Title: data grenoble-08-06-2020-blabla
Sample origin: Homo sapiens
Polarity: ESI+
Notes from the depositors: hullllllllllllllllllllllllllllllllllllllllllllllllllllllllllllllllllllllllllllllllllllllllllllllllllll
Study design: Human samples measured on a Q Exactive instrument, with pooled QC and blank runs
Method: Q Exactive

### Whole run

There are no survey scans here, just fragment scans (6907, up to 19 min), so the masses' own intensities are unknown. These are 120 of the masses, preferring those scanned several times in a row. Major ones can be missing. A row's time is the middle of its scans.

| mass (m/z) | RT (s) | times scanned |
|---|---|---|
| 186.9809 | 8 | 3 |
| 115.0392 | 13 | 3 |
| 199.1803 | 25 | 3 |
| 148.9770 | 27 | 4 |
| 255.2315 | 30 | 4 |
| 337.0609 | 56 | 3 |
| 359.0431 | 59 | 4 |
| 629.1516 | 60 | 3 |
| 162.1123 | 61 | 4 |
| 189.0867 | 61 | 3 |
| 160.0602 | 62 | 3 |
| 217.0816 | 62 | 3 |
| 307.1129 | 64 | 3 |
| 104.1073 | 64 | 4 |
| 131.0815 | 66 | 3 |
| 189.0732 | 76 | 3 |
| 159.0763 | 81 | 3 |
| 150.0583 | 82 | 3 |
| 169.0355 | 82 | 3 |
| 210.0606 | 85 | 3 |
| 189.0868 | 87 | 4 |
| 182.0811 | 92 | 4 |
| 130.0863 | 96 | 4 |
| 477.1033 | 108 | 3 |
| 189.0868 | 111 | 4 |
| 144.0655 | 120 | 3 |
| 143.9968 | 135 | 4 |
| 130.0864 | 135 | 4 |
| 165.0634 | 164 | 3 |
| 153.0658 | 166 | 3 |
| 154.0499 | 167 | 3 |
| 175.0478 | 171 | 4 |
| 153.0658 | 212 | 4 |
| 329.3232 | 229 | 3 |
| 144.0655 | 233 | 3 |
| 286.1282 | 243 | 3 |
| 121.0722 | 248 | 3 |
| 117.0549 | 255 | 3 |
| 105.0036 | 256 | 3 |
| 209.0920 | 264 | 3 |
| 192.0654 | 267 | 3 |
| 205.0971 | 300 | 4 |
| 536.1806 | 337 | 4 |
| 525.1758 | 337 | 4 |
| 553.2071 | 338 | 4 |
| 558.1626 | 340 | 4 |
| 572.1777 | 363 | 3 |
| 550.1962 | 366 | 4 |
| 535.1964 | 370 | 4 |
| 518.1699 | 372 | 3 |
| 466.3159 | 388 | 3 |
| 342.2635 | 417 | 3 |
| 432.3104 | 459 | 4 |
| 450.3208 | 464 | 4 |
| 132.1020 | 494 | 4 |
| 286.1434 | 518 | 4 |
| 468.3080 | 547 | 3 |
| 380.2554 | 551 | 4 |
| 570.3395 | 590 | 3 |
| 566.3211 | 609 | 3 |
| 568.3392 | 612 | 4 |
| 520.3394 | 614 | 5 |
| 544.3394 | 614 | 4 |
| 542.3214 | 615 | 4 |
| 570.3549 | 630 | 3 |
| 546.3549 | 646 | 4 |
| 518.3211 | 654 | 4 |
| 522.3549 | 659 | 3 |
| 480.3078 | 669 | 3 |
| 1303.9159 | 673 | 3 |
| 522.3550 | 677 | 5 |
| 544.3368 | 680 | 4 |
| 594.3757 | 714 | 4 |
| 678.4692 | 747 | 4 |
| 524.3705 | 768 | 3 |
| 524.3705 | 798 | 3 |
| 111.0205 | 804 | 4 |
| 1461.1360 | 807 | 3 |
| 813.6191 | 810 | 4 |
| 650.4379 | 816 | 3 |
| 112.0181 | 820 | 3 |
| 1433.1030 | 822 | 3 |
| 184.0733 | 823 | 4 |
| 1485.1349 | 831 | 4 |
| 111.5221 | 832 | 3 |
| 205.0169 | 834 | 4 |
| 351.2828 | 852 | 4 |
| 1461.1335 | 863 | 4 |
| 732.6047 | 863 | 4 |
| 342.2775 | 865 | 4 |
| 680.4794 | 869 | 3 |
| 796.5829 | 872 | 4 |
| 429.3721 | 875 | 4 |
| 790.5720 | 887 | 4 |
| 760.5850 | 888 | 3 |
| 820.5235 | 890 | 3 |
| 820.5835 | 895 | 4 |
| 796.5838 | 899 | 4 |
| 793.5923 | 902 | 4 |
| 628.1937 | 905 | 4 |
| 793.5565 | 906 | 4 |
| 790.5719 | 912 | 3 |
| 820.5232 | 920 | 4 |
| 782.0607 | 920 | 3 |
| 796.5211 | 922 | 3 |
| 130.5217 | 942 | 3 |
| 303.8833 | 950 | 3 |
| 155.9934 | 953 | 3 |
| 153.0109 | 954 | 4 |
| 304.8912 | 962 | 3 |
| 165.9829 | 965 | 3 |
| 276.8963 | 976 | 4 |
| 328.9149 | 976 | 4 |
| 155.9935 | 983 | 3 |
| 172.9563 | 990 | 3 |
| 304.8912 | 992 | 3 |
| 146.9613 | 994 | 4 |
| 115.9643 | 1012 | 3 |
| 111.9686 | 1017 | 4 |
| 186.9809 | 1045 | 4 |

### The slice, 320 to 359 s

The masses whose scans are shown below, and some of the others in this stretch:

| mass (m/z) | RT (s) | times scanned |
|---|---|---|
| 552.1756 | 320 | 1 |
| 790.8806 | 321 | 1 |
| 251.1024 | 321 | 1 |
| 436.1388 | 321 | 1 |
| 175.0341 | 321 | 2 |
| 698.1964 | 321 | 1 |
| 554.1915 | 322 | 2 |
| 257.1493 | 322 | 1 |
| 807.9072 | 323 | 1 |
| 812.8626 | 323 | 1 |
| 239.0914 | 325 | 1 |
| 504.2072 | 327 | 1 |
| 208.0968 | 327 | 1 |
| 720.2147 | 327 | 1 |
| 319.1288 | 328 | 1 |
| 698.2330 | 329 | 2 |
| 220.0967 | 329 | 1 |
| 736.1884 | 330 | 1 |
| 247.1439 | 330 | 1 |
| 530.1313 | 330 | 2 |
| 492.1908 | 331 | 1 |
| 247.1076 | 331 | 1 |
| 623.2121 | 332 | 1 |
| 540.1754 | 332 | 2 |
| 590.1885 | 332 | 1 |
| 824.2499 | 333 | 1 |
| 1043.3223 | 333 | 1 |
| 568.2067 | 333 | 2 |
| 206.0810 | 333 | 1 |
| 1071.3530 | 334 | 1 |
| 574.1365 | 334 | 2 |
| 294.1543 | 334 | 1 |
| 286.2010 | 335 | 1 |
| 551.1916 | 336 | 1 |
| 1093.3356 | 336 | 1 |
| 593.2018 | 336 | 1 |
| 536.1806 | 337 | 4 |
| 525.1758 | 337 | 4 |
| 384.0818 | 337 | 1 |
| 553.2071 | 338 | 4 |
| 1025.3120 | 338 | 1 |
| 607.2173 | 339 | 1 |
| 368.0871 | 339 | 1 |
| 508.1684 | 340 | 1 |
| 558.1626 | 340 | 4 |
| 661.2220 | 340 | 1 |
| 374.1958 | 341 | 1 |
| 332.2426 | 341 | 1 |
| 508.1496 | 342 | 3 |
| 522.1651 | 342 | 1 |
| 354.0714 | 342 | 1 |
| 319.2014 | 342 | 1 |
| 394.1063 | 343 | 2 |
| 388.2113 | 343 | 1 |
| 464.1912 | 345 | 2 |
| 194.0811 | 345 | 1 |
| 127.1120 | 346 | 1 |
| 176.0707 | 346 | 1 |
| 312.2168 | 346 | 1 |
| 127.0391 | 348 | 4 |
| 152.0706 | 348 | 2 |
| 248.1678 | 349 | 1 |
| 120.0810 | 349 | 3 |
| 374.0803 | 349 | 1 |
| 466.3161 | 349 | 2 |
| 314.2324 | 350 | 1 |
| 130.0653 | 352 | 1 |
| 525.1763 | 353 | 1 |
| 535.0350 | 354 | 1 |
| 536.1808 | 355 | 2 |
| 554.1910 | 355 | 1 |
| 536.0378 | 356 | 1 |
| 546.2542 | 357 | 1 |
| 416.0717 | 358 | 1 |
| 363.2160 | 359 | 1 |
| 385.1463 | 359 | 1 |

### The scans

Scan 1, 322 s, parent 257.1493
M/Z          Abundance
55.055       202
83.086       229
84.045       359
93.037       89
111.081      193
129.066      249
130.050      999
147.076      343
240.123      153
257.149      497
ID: Ion C12H21N2O4+, likely [M+H]+ of C12H20N2O4; structure open. (p = 0.74). Likely class: Carboxylic acids and derivatives.
Structure candidates for C12H20N2O4 [M+H]+, most likely first:
- 0.17 N(2)-[(2E)-3-methylhex-2-enoyl]-glutamine, CCCC(C)=CC(=O)NC(CCC(N)=O)C(=O)O
- 0.06 5-amino-2-(hept-2-enoylamino)-5-oxopentanoic acid, CCCCC=CC(=O)NC(CCC(N)=O)C(=O)O (in silico)
- 0.77 something else
Peak formulas, by exact mass:
- m/z 257.149 C12H21N2O4+ precursor
- m/z 240.123 C12H18NO4+ (loss of NH3)
- m/z 147.076 C5H11N2O3+
- m/z 130.050 C5H8NO3+
- m/z 129.066 C5H9N2O2+
- m/z 111.081 C7H11O+
- m/z 84.045 C4H6NO+
- m/z 83.086 C6H11+
- m/z 55.055 C4H7+

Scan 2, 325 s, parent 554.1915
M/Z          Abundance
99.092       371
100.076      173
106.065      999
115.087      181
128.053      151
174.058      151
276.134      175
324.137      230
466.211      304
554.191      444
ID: Tentative composition C23H32N5O9S+. Another ion of the same compound would help confirm this. (p = 0.83).
Peak formulas, by exact mass:
- m/z 554.191 C23H32N5O9S+ precursor
- m/z 174.058 C7H12NO2S+
- m/z 128.053 C6H10NS+
- m/z 115.087 C5H11N2O+
- m/z 106.065 C7H8N+
- m/z 100.076 C5H10NO+
- m/z 99.092 C5H11N2+

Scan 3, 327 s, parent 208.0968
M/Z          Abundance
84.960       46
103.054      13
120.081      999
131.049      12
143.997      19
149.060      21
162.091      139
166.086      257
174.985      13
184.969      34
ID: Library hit: N-acetylphenylalanine; C11H13NO3; [M+H]+; CC(=O)NC(Cc1ccccc1)C(=O)O. (Organic acids and derivatives / Carboxylic acids and derivatives).
Peak formulas, by exact mass:
- m/z 166.086 C9H12NO2+ (loss of C2H2O)
- m/z 162.091 C10H12NO+ (loss of CH2O2)
- m/z 149.060 C9H9O2+ (*C(Cc1ccccc1)C(=O)O)
- m/z 131.049 C9H7O+ (loss of C2H7NO2)
- m/z 120.081 C8H10N+ phenylalanine immonium
- m/z 103.054 C8H7+

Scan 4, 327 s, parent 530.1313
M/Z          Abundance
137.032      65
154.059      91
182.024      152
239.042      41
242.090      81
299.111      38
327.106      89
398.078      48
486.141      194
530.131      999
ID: Ion C21H25N5NaO8S+, likely [M+Na]+ of C21H25N5O8S; structure open. (p = 0.88). Likely class: Peptidomimetics. Another ion of the same compound would help confirm this.
Peak formulas, by exact mass:
- m/z 530.131 C21H25N5NaO8S+ precursor
- m/z 154.059 C4H9N3NaO2+
- m/z 137.032 C4H6N2NaO2+

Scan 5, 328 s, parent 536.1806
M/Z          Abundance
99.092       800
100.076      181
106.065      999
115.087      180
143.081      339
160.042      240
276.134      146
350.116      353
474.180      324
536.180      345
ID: Tentatively CCN(CCNC(=O)NC(C(=O)NC1C(=O)N2C1SC(C)(C)C2C(=O)O)c1ccccc1)C(=O)C(=O)O or a related isomer (C23H29N5O8S, [M+H]+). (p = 0.56).
Peak formulas, by exact mass:
- m/z 536.180 C23H30N5O8S+ precursor
- m/z 160.042 C6H10NO2S+
- m/z 143.081 C6H11N2O2+
- m/z 115.087 C5H11N2O+
- m/z 106.065 C7H8N+
- m/z 100.076 C5H10NO+
- m/z 99.092 C5H11N2+

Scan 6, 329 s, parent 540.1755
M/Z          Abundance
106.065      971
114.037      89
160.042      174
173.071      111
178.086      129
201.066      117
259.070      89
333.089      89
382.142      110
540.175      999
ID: Low-mass fragments fit 106.065 C7H8N+.

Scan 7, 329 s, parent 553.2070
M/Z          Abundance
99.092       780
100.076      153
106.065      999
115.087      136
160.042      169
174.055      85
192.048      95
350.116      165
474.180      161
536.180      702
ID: Elutes with scan 5, and together they fit one molecule, C23H29N5O8S, as [M+H]+ there and [M+NH4]+ here. The ion is then C23H33N6O8S+.
Structure candidates for C23H29N5O8S [M+NH4]+, most likely first:
- 0.47 CCN(CCNC(=O)NC(C(=O)NC1C(=O)N2C1SC(C)(C)C2C(=O)O)c1ccccc1)C(=O)C(=O)O
- 0.53 something else
Peak formulas, by exact mass:
- m/z 474.180 C19H30N4O8S+•
- m/z 192.048 C10H10NOS+
- m/z 174.055 C10H8NO2+
- m/z 160.042 C6H10NO2S+
- m/z 115.087 C5H11N2O+
- m/z 106.065 C7H8N+
- m/z 100.076 C5H10NO+
- m/z 99.092 C5H11N2+

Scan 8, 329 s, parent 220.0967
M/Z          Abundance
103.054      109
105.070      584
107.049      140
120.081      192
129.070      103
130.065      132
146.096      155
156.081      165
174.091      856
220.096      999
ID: Ion formula C12H14NO3+; adduct and structure open. (p = 0.99). Likely class: Carboxylic acids and derivatives.
Peak formulas, by exact mass:
- m/z 220.096 C12H14NO3+ precursor
- m/z 174.091 C11H12NO+ (loss of CH2O2)
- m/z 156.081 C11H10N+ (loss of CH2O2 + H2O)
- m/z 146.096 C10H12N+ (loss of C2H2O3)
- m/z 130.065 C9H8N+ (loss of C3H6O3)
- m/z 129.070 C10H9+ (loss of C2H5NO3)
- m/z 120.081 C8H10N+
- m/z 107.049 C7H7O+
- m/z 105.070 C8H9+
- m/z 103.054 C8H7+

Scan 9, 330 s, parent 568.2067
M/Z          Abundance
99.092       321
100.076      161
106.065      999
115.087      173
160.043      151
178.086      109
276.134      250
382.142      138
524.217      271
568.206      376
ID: Ion C24H34N5O9S+, likely [M+H]+ of C24H33N5O9S; structure open. (p = 0.74). Likely class: Carboxylic acids and derivatives.
Peak formulas, by exact mass:
- m/z 568.206 C24H34N5O9S+ precursor
- m/z 178.086 C10H12NO2+
- m/z 160.043 C6H10NO2S+
- m/z 115.087 C5H11N2O+
- m/z 106.065 C7H8N+
- m/z 100.076 C5H10NO+
- m/z 99.092 C5H11N2+

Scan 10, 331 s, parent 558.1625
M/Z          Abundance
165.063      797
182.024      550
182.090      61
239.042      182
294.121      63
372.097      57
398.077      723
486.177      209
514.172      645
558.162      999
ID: Appears at about the same time as scan 5, and together they fit one molecule, C23H29N5O8S, as [M+H]+ there and [M+Na]+ here. Tentatively CCN(CCNC(=O)NC(C(=O)NC1C(=O)N2C1SC(C)(C)C2C(=O)O)c1ccccc1)C(=O)C(=O)O or a related isomer (C23H29N5O8S, [M+Na]+). (p = 0.62).
Peak formulas, by exact mass:
- m/z 558.162 C23H29N5NaO8S+ precursor
- m/z 398.077 C14H16N5O7S+
- m/z 182.090 C6H13N3NaO2+
- m/z 165.063 C6H10N2NaO2+

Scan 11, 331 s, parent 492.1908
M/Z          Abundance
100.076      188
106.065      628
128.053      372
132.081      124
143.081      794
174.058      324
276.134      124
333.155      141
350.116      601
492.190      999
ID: [M+H]+ of C22H29N5O6S; best candidate, uncertain: CCN1CCN(C(=O)NC(C(=O)NCC2NC(C(=O)O)C(C)(C)S2)c2ccccc2)C(=O)C1=O. (p = 0.65). Likely class: Carboxylic acids and derivatives.
Structure candidates for C22H29N5O6S [M+H]+, most likely first:
- 0.65 CCN1CCN(C(=O)NC(C(=O)NCC2NC(C(=O)O)C(C)(C)S2)c2ccccc2)C(=O)C1=O
- 0.35 something else
Peak formulas, by exact mass:
- m/z 492.190 C22H30N5O6S+ precursor
- m/z 276.134 C14H18N3O3+
- m/z 174.058 C7H12NO2S+
- m/z 143.081 C6H11N2O2+
- m/z 132.081 C9H10N+
- m/z 128.053 C6H10NS+
- m/z 106.065 C7H8N+
- m/z 100.076 C5H10NO+

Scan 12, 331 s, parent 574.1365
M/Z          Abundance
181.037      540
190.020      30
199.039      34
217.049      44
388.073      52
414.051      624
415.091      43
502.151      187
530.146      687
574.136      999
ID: Appears at about the same time as scan 5, and the two masses fit one molecule, C23H29N5O8S, as [M+H]+ there and [M+K]+ here. That would make the ion C23H29KN5O8S+.
Peak formulas, by exact mass:
- m/z 574.136 C23H29KN5O8S+ precursor
- m/z 415.091 C18H20KN2O7+
- m/z 181.037 C6H10KN2O2+

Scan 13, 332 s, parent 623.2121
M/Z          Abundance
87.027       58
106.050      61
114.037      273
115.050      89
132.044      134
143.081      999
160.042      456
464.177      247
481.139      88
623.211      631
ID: Ion C26H35N6O10S+, likely [M+H]+ of C26H34N6O10S; structure open. (p = 0.80). Likely class: Carboxylic acids and derivatives.
Structure candidates for C26H34N6O10S [M+H]+, most likely first:
- 0.13 CCN1CCN(C(=O)NC(C(=O)NC(C(=O)NC(CO)C(=O)O)C2NC(C(=O)O)C(C)(C)S2)c2ccccc2)C(=O)C1=O (in silico)
- 0.87 something else
Peak formulas, by exact mass:
- m/z 623.211 C26H35N6O10S+ precursor
- m/z 481.139 C20H25N4O8S+
- m/z 464.177 C24H26N5O3S+
- m/z 160.042 C6H10NO2S+
- m/z 143.081 C6H11N2O2+
- m/z 132.044 C8H6NO+
- m/z 115.050 C4H7N2O2+
- m/z 114.037 C5H8NS+
- m/z 106.050 C3H8NO3+
- m/z 87.027 C4H7S+

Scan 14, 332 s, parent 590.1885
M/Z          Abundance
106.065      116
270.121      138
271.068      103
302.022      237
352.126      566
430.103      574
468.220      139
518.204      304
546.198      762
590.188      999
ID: Elutes with scan 9, and the two masses fit one molecule, C24H33N5O9S, as [M+H]+ there and [M+Na]+ here. So this ion is probably C24H33N5NaO9S+.
Peak formulas, by exact mass:
- m/z 590.188 C24H33N5NaO9S+ precursor
- m/z 352.126 C14H18N5O6+
- m/z 271.068 C9H11N4O6+
- m/z 270.121 C10H16N5O4+
- m/z 106.065 C7H8N+

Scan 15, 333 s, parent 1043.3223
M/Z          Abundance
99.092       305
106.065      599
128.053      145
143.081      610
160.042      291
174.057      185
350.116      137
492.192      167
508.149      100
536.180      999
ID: Low-mass fragments fit 143.081 C6H11N2O2+, 106.065 C7H8N+, 99.092 C5H11N2+.

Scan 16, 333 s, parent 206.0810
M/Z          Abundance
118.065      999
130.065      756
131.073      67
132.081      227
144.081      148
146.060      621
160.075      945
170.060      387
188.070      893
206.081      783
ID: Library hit: Indolelactic acid; C11H11NO3; [M+H]+; O=C(O)C(O)Cc1c[nH]c2ccccc12. Compound class: Indoles and derivatives.
Peak formulas, by exact mass:
- m/z 206.081 C11H12NO3+ precursor
- m/z 188.070 C11H10NO2+ (loss of H2O)
- m/z 170.060 C11H8NO+ (loss of 2 H2O)
- m/z 160.075 C10H10NO+ (loss of CH2O2)
- m/z 146.060 C9H8NO+ (loss of C2H4O2)
- m/z 144.081 C10H10N+ (loss of CH2O3)
- m/z 132.081 C9H10N+ (*Cc1c[nH]c2ccccc12)
- m/z 130.065 C9H8N+ indolylmethyl (quinolinium)
- m/z 118.065 C8H8N+ (*c1c[nH]c2ccccc12)

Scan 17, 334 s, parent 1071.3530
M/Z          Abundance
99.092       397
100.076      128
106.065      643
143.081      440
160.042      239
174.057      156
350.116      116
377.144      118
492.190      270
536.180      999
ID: Comes out with scan 5, and the two masses fit one molecule, C23H29N5O8S, as [M+H]+ there and [2M+H]+ here. That would make the ion C46H59N10O16S2+.
Peak formulas, by exact mass:
- m/z 160.042 C6H10NO2S+
- m/z 143.081 C6H11N2O2+
- m/z 106.065 C7H8N+
- m/z 100.076 C5H10NO+
- m/z 99.092 C5H11N2+

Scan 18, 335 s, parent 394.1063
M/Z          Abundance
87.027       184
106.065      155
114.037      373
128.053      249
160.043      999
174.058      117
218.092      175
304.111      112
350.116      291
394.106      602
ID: Ion C17H20N3O6S+, likely [M+H]+ of C17H19N3O6S; structure open. (p = 0.84). Likely class: Carboxylic acids and derivatives.
Peak formulas, by exact mass:
- m/z 394.106 C17H20N3O6S+ precursor
- m/z 218.092 C11H12N3O2+
- m/z 174.058 C7H12NO2S+
- m/z 160.043 C6H10NO2S+
- m/z 128.053 C6H10NS+
- m/z 114.037 C5H8NS+
- m/z 106.065 C7H8N+
- m/z 87.027 C4H7S+

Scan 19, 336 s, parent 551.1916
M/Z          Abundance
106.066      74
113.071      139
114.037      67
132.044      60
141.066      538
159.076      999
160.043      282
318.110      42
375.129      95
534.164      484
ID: Tentatively CC1(C)SC2C(NC(=O)C(NC(=O)N3CCN(CCO)C(=O)C3=O)c3ccccc3)C(=O)N2C1C(=O)O or a related isomer (C23H27N5O8S, [M+NH4]+). (p = 0.65).
Peak formulas, by exact mass:
- m/z 160.043 C6H10NO2S+
- m/z 159.076 C6H11N2O3+
- m/z 141.066 C6H9N2O2+
- m/z 132.044 C8H6NO+
- m/z 114.037 C5H8NS+
- m/z 113.071 C5H9N2O+
- m/z 106.066 C7H8N+

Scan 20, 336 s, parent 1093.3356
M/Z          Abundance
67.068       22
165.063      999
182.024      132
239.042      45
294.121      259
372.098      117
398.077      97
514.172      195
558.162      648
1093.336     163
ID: Comes out with scan 5, and together they fit one molecule, C23H29N5O8S, as [M+H]+ there and [2M+Na]+ here. Tentatively CCN(CCNC(=O)NC(C(=O)NC1C(=O)N2C1SC(C)(C)C2C(=O)O)c1ccccc1)C(=O)C(=O)O or a related isomer (C23H29N5O8S, [2M+Na]+). Another ion of the same compound would help confirm this. (p = 0.56)

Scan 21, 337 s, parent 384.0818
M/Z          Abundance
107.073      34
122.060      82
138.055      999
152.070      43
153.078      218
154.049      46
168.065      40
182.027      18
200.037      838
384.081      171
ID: Neutral formula C16H15F2N3O4S ([M+H]+); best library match Pantoprazole, SMILES COc1ccnc(CS(=O)c2nc3ccc(OC(F)F)cc3[nH]2)c1OC. (Organoheterocyclic compounds > Benzimidazoles).
Peak formulas, by exact mass:
- m/z 384.081 C16H16F2N3O4S+ precursor
- m/z 153.078 C8H11NO2+•
- m/z 152.070 C8H10NO2+ (*Cc1nccc(OC)c1OC)
- m/z 138.055 C7H8NO2+ (*c1nccc(OC)c1OC)
- m/z 122.060 C7H8NO+

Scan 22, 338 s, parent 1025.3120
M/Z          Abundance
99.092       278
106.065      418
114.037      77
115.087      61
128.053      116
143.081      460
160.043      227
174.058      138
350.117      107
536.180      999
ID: Low-mass fragments fit 143.081 C6H11N2O2+, 115.087 C5H11N2O+, 106.065 C7H8N+, 99.092 C5H11N2+.

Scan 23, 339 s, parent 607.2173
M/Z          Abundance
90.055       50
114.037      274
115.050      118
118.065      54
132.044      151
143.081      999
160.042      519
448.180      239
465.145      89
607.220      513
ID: Tentative composition C26H35N6O9S+. (p = 0.76).
Peak formulas, by exact mass:
- m/z 607.220 C26H35N6O9S+ precursor
- m/z 465.145 C20H25N4O7S+
- m/z 160.042 C6H10NO2S+
- m/z 143.081 C6H11N2O2+
- m/z 132.044 C8H6NO+
- m/z 118.065 C8H8N+
- m/z 115.050 C4H7N2O2+
- m/z 114.037 C5H8NS+
- m/z 90.055 C3H8NO2+

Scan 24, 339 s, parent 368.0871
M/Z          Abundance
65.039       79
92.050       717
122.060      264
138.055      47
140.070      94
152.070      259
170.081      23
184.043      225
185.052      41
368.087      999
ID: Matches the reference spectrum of Pantoprazole sulfide. Formula C16H15F2N3O3S, ion [M+H]+, structure COc1ccnc(CSc2nc3cc(OC(F)F)ccc3[nH]2)c1OC.
Peak formulas, by exact mass:
- m/z 368.087 C16H16F2N3O3S+ precursor
- m/z 184.043 C8H10NO2S+ (*SCc1nccc(OC)c1OC)
- m/z 152.070 C8H10NO2+ (*Cc1nccc(OC)c1OC)
- m/z 138.055 C7H8NO2+ (*c1nccc(OC)c1OC)
- m/z 122.060 C7H8NO+

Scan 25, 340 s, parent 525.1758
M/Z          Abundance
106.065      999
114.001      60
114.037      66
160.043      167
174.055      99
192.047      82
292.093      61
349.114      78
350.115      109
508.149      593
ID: Tentative composition C21H29N6O8S+. (p = 0.67).
Peak formulas, by exact mass:
- m/z 192.047 C10H10NOS+
- m/z 174.055 C10H8NO2+
- m/z 160.043 C6H10NO2S+
- m/z 114.037 C5H8NS+
- m/z 114.001 C4H4NOS+
- m/z 106.065 C7H8N+

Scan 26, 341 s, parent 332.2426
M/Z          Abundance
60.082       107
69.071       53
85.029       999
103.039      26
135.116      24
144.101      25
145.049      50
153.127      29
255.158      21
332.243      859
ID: Lipid: CAR 10:0;O (C17H33NO5, [M+H]+).
Peak formulas, by exact mass:
- m/z 332.243 C17H34NO5+ precursor
- m/z 145.049 C6H9O4+
- m/z 85.029 C4H5O2+
- m/z 69.071 C5H9+
- m/z 60.082 C3H10N+

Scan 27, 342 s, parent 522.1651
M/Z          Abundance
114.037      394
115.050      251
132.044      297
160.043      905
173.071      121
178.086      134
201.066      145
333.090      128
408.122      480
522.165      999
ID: Low-mass fragments fit 173.071 C10H9N2O+, 132.044 C8H6NO+, 115.050 C4H7N2O2+.

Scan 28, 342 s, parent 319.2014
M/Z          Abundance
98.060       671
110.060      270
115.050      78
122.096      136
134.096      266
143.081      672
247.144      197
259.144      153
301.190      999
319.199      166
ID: Low-mass fragments fit 143.081 C6H11N2O2+, 134.096 C9H12N+, 122.096 C8H12N+, 115.050 C4H7N2O2+, 110.060 C6H8NO+, 98.060 C5H8NO+.

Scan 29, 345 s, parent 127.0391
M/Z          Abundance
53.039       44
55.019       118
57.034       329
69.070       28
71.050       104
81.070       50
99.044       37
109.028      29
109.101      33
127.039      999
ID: Ion formula C6H7O3+; adduct and structure open. (p = 1.00).
Peak formulas, by exact mass:
- m/z 127.039 C6H7O3+ precursor
- m/z 109.028 C6H5O2+ (loss of H2O)
- m/z 99.044 C5H7O2+ (loss of CO)
- m/z 71.050 C4H7O+ (loss of C2O2)
- m/z 57.034 C3H5O+ (loss of C3H2O2)
- m/z 55.019 C3H3O+ (loss of C3H4O2)
- m/z 53.039 C4H5+ (loss of C2H2O3)

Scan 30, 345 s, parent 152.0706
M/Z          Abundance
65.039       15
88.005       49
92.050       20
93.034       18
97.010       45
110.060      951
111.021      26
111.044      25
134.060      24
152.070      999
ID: [M+H]+, C8H9NO2, CC(=O)Nc1ccc(O)cc1, Acetaminophen [level 2] The isomer 3-Acetamidophenol (CC(=O)Nc1cccc(O)c1) fits about as well. (Benzenoids / Phenols).
Peak formulas, by exact mass:
- m/z 152.070 C8H10NO2+ precursor
- m/z 134.060 C8H8NO+ (loss of H2O)
- m/z 111.044 C6H7O2+ (loss of C2H3N)
- m/z 110.060 C6H8NO+ (loss of C2H2O)
- m/z 93.034 C6H5O+ (loss of C2H5NO)
- m/z 92.050 C6H6N+ (loss of C2H4O2)
- m/z 65.039 C5H5+ (loss of C3H5NO2)

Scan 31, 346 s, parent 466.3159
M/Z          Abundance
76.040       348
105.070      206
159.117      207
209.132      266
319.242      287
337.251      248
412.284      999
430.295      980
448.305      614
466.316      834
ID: glycocholic acid, C26H43NO6, [M+H]+, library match (level 2). SMILES C12(C)CCC(O)CC1CC(O)C1C2CC(O)C2(C)C(C(C)CCC(=O)NCC(=O)O)CCC12. Compound class: Lipids and lipid-like molecules > Steroids and steroid derivatives.
Peak formulas, by exact mass:
- m/z 466.316 C26H44NO6+ precursor
- m/z 430.295 C26H40NO4+ (loss of 2 H2O)
- m/z 412.284 C23H40O6+•
- m/z 159.117 C12H15+
- m/z 105.070 C8H9+
- m/z 76.040 C2H6NO2+

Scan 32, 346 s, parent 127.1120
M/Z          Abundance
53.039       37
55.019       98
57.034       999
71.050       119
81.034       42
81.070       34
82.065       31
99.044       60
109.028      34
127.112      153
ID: Ion C8H15O+, likely [M+H]+ of C8H14O; structure open. (p = 0.95).
Structure candidates for C8H14O [M+H]+, most likely first:
- 0.46 octenal, CCCCCC=CC=O
- 0.20 Oct-1-en-3-one, C=CC(=O)CCCCC
- 0.04 5-methylhept-1-en-3-one, C=CC(=O)CC(C)CC
- 0.30 something else
Peak formulas, by exact mass:
- m/z 127.112 C8H15O+ precursor
- m/z 71.050 C4H7O+ (loss of C4H8)
- m/z 57.034 C3H5O+ (loss of C5H10)
- m/z 55.019 C3H3O+ (loss of C5H12)

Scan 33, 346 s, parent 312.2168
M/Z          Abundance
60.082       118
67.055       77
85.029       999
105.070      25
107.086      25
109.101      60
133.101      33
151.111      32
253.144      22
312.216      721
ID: [M+H]+ of CAR 10:2, C17H29NO4 (rule-based lipid annotation).
Peak formulas, by exact mass:
- m/z 312.216 C17H30NO4+ precursor
- m/z 109.101 C8H13+
- m/z 85.029 C4H5O2+
- m/z 67.055 C5H7+
- m/z 60.082 C3H10N+

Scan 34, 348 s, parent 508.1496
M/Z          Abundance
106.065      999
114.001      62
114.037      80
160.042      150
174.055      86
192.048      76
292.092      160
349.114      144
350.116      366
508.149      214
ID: Ion C21H26N5O8S+, likely [M+H]+ of C21H25N5O8S; structure open. (p = 0.96). Likely class: Peptidomimetics.
Peak formulas, by exact mass:
- m/z 508.149 C21H26N5O8S+ precursor
- m/z 192.048 C10H10NOS+
- m/z 174.055 C10H8NO2+
- m/z 160.042 C6H10NO2S+
- m/z 114.037 C5H8NS+
- m/z 114.001 C4H4NOS+
- m/z 106.065 C7H8N+

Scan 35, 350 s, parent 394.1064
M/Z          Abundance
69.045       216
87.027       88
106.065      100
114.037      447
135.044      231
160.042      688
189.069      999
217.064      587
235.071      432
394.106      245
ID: Ion C17H20N3O6S+, likely [M+H]+ of C17H19N3O6S; structure open. (p = 0.98). Likely class: Carboxylic acids and derivatives.
Structure candidates for C17H19N3O6S [M+H]+, most likely first:
- 0.21 CC1(C)SC2C(NC(=O)NC(C(=O)O)c3ccccc3)C(=O)N2C1C(=O)O (in silico)
- 0.79 something else
Peak formulas, by exact mass:
- m/z 394.106 C17H20N3O6S+ precursor
- m/z 235.071 C11H11N2O4+
- m/z 189.069 C7H13N2O2S+
- m/z 160.042 C6H10NO2S+
- m/z 135.044 C8H7O2+
- m/z 114.037 C5H8NS+
- m/z 106.065 C7H8N+
- m/z 87.027 C4H7S+
- m/z 69.045 C3H5N2+

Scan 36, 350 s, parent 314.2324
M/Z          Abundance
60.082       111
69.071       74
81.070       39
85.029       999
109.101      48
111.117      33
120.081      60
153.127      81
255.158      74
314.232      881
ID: CAR 10:1, C17H31NO4, [M+H]+; acylcarnitine by its class-specific fragments. The chain is known only by its carbons and double bonds.
Peak formulas, by exact mass:
- m/z 314.232 C17H32NO4+ precursor
- m/z 153.127 C10H17O+
- m/z 120.081 C8H10N+
- m/z 109.101 C8H13+
- m/z 85.029 C4H5O2+
- m/z 69.071 C5H9+
- m/z 60.082 C3H10N+

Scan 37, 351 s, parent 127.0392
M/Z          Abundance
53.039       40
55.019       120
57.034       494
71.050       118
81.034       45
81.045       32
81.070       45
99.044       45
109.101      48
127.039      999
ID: Ion formula C6H7O3+; adduct and structure open. (p = 1.00).
Peak formulas, by exact mass:
- m/z 127.039 C6H7O3+ precursor
- m/z 99.044 C5H7O2+ (loss of CO)
- m/z 81.034 C5H5O+ (loss of CH2O2)
- m/z 71.050 C4H7O+ (loss of C2O2)
- m/z 57.034 C3H5O+ (loss of C3H2O2)
- m/z 55.019 C3H3O+ (loss of C3H4O2)
- m/z 53.039 C4H5+ (loss of C2H2O3)

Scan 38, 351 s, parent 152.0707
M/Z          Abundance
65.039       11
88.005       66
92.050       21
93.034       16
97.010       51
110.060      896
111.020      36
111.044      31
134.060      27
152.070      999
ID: Putatively Acetaminophen (C8H9NO2, [M+H]+): CC(=O)Nc1ccc(O)cc1 Ambiguous: 3-Acetamidophenol (CC(=O)Nc1cccc(O)c1) fits too. Class: Benzenoids / Phenols.
Peak formulas, by exact mass:
- m/z 152.070 C8H10NO2+ precursor
- m/z 134.060 C8H8NO+ (loss of H2O)
- m/z 111.044 C6H7O2+ (loss of C2H3N)
- m/z 110.060 C6H8NO+ (loss of C2H2O)
- m/z 93.034 C6H5O+ (loss of C2H5NO)
- m/z 92.050 C6H6N+ (loss of C2H4O2)
- m/z 65.039 C5H5+ (loss of C3H5NO2)

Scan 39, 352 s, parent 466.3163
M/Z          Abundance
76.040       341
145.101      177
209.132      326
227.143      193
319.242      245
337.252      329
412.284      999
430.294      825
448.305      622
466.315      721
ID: glycocholic acid, C26H43NO6, [M+H]+, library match (level 2). SMILES CC12CCC(O)CC1CC(O)C1C2CC(O)C2(C)C(C(C)CCC(=O)NCC(=O)O)CCC12. (Lipids and lipid-like molecules / Steroids and steroid derivatives).
Peak formulas, by exact mass:
- m/z 466.315 C26H44NO6+ precursor
- m/z 412.284 C23H40O6+•
- m/z 227.143 C16H19O+
- m/z 209.132 C16H17+
- m/z 145.101 C11H13+
- m/z 76.040 C2H6NO2+

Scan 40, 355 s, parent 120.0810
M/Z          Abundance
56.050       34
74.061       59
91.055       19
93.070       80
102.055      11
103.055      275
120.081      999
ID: Ion formula C8H10N+; adduct and structure open. (p = 1.00).
Peak formulas, by exact mass:
- m/z 120.081 C8H10N+ precursor
- m/z 103.055 C8H7+ (loss of NH3)
- m/z 93.070 C7H9+ (loss of HCN)
- m/z 91.055 C7H7+ (loss of CH3N)
- m/z 56.050 C3H6N+ (loss of C5H4)

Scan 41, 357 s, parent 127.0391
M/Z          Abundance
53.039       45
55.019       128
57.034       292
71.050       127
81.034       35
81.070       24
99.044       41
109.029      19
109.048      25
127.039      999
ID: Ion formula C6H7O3+; adduct and structure open. (p = 1.00).
Peak formulas, by exact mass:
- m/z 127.039 C6H7O3+ precursor
- m/z 109.029 C6H5O2+ (loss of H2O)
- m/z 99.044 C5H7O2+ (loss of CO)
- m/z 81.034 C5H5O+ (loss of CH2O2)
- m/z 71.050 C4H7O+ (loss of C2O2)
- m/z 57.034 C3H5O+ (loss of C3H2O2)
- m/z 55.019 C3H3O+ (loss of C3H4O2)
- m/z 53.039 C4H5+ (loss of C2H2O3)

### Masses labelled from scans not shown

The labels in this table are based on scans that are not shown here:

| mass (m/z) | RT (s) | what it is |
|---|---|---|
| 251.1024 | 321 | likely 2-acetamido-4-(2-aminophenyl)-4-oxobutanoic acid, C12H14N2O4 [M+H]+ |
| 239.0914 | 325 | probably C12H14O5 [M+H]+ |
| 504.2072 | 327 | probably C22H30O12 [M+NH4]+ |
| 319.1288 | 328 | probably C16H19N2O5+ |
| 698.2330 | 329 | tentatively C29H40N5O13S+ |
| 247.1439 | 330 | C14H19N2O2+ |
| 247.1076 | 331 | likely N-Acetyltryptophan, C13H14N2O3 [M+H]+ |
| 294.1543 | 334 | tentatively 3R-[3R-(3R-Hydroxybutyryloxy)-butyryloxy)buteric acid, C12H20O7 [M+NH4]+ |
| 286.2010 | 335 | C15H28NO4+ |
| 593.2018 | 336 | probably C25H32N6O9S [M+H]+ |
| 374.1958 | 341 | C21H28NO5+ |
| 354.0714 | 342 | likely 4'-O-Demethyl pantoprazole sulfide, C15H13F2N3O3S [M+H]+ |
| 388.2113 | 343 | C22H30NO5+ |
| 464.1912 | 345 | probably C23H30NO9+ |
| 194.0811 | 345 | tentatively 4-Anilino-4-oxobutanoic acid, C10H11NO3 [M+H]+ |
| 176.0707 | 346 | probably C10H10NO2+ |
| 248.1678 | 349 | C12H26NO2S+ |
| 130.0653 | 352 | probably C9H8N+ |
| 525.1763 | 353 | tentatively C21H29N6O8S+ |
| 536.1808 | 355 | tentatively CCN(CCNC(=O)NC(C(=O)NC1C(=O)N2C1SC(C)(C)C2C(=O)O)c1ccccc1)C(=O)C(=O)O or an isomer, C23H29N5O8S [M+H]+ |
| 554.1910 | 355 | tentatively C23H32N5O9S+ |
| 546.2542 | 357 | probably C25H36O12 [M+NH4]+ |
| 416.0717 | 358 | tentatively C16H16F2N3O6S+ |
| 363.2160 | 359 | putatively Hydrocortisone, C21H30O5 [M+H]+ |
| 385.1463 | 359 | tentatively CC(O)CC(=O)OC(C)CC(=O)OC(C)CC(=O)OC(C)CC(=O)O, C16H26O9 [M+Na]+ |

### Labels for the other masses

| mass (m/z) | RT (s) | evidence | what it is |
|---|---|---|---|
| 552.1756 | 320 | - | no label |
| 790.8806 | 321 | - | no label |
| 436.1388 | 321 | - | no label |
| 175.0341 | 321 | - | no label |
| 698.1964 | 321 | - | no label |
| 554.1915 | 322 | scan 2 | tentatively C23H32N5O9S+ |
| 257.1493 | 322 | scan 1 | probably C12H20N2O4 [M+H]+ |
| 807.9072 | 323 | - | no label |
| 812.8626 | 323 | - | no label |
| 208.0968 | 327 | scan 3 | putatively N-acetylphenylalanine, C11H13NO3 [M+H]+ |
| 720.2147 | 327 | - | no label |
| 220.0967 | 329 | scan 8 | C12H14NO3+ |
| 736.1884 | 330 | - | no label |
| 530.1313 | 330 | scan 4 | probably C21H25N5O8S [M+Na]+ |
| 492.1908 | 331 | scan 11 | tentatively CCN1CCN(C(=O)NC(C(=O)NCC2NC(C(=O)O)C(C)(C)S2)c2ccccc2)C(=O)C1=O, C22H29N5O6S [M+H]+ |
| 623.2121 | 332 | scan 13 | probably C26H34N6O10S [M+H]+ |
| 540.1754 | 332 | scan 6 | no label |
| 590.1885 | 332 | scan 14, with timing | probably [M+Na]+ of the molecule that gives 568.2067 (C24H33N5O9S) |
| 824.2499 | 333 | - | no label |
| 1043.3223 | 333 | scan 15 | no label |
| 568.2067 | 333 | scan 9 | probably C24H33N5O9S [M+H]+ |
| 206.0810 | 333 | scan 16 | putatively Indolelactic acid, C11H11NO3 [M+H]+ |
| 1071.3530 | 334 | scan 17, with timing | probably [2M+H]+ of the molecule that gives 536.1806 (C23H29N5O8S) |
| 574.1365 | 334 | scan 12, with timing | probably [M+K]+ of the molecule that gives 536.1806 (C23H29N5O8S) |
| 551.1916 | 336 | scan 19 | tentatively CC1(C)SC2C(NC(=O)C(NC(=O)N3CCN(CCO)C(=O)C3=O)c3ccccc3)C(=O)N2C1C(=O)O or an isomer, C23H27N5O8S [M+NH4]+ |
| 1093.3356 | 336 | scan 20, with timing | probably [2M+Na]+ of the molecule that gives 536.1806 (C23H29N5O8S) |
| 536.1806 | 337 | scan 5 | tentatively CCN(CCNC(=O)NC(C(=O)NC1C(=O)N2C1SC(C)(C)C2C(=O)O)c1ccccc1)C(=O)C(=O)O or an isomer, C23H29N5O8S [M+H]+ |
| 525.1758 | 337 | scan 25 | tentatively C21H29N6O8S+ |
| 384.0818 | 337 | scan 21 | putatively Pantoprazole, C16H15F2N3O4S [M+H]+ |
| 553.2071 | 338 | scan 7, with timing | probably [M+NH4]+ of the molecule that gives 536.1806 (C23H29N5O8S) |
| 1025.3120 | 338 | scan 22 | no label |
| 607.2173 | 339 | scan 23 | tentatively C26H35N6O9S+ |
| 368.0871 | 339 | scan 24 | putatively Pantoprazole sulfide, C16H15F2N3O3S [M+H]+ |
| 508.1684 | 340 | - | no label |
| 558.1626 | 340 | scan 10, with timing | probably [M+Na]+ of the molecule that gives 536.1806 (C23H29N5O8S) |
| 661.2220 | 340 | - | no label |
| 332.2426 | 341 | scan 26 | CAR 10:0;O, C17H33NO5 [M+H]+ |
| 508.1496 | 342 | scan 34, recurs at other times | probably C21H25N5O8S [M+H]+ (perhaps background, or a peak's tail) |
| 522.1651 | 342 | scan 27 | no label |
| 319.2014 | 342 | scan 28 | no label |
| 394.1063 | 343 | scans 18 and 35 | probably C17H19N3O6S [M+H]+ |
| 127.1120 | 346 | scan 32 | probably C8H14O [M+H]+ |
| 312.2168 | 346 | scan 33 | CAR 10:2, C17H29NO4 [M+H]+ |
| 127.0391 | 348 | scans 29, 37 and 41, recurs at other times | C6H7O3+ (perhaps background, or a peak's tail) |
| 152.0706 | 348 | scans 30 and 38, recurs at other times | putatively Acetaminophen or an isomer, C8H9NO2 [M+H]+ (perhaps background, or a peak's tail) |
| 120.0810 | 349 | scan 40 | C8H10N+ |
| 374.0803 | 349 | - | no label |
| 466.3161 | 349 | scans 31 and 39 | putatively glycocholic acid, C26H43NO6 [M+H]+ |
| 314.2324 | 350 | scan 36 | CAR 10:1, C17H31NO4 [M+H]+ |
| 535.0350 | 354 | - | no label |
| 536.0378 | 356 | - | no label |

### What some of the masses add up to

- At 333 s, 2 masses probably come from one molecule, C24H33N5O9S: 568.2067 [M+H]+ and 590.1885 [M+Na]+.
- At 337 s, 6 masses probably come from one molecule, tentatively CCN(CCNC(=O)NC(C(=O)NC1C(=O)N2C1SC(C)(C)C2C(=O)O)c1ccccc1)C(=O)C(=O)O or an isomer (C23H29N5O8S): 536.1806 [M+H]+, 558.1626 [M+Na]+, 553.2071 [M+NH4]+, 574.1365 [M+K]+, 1071.3530 [2M+H]+ and 1093.3356 [2M+Na]+.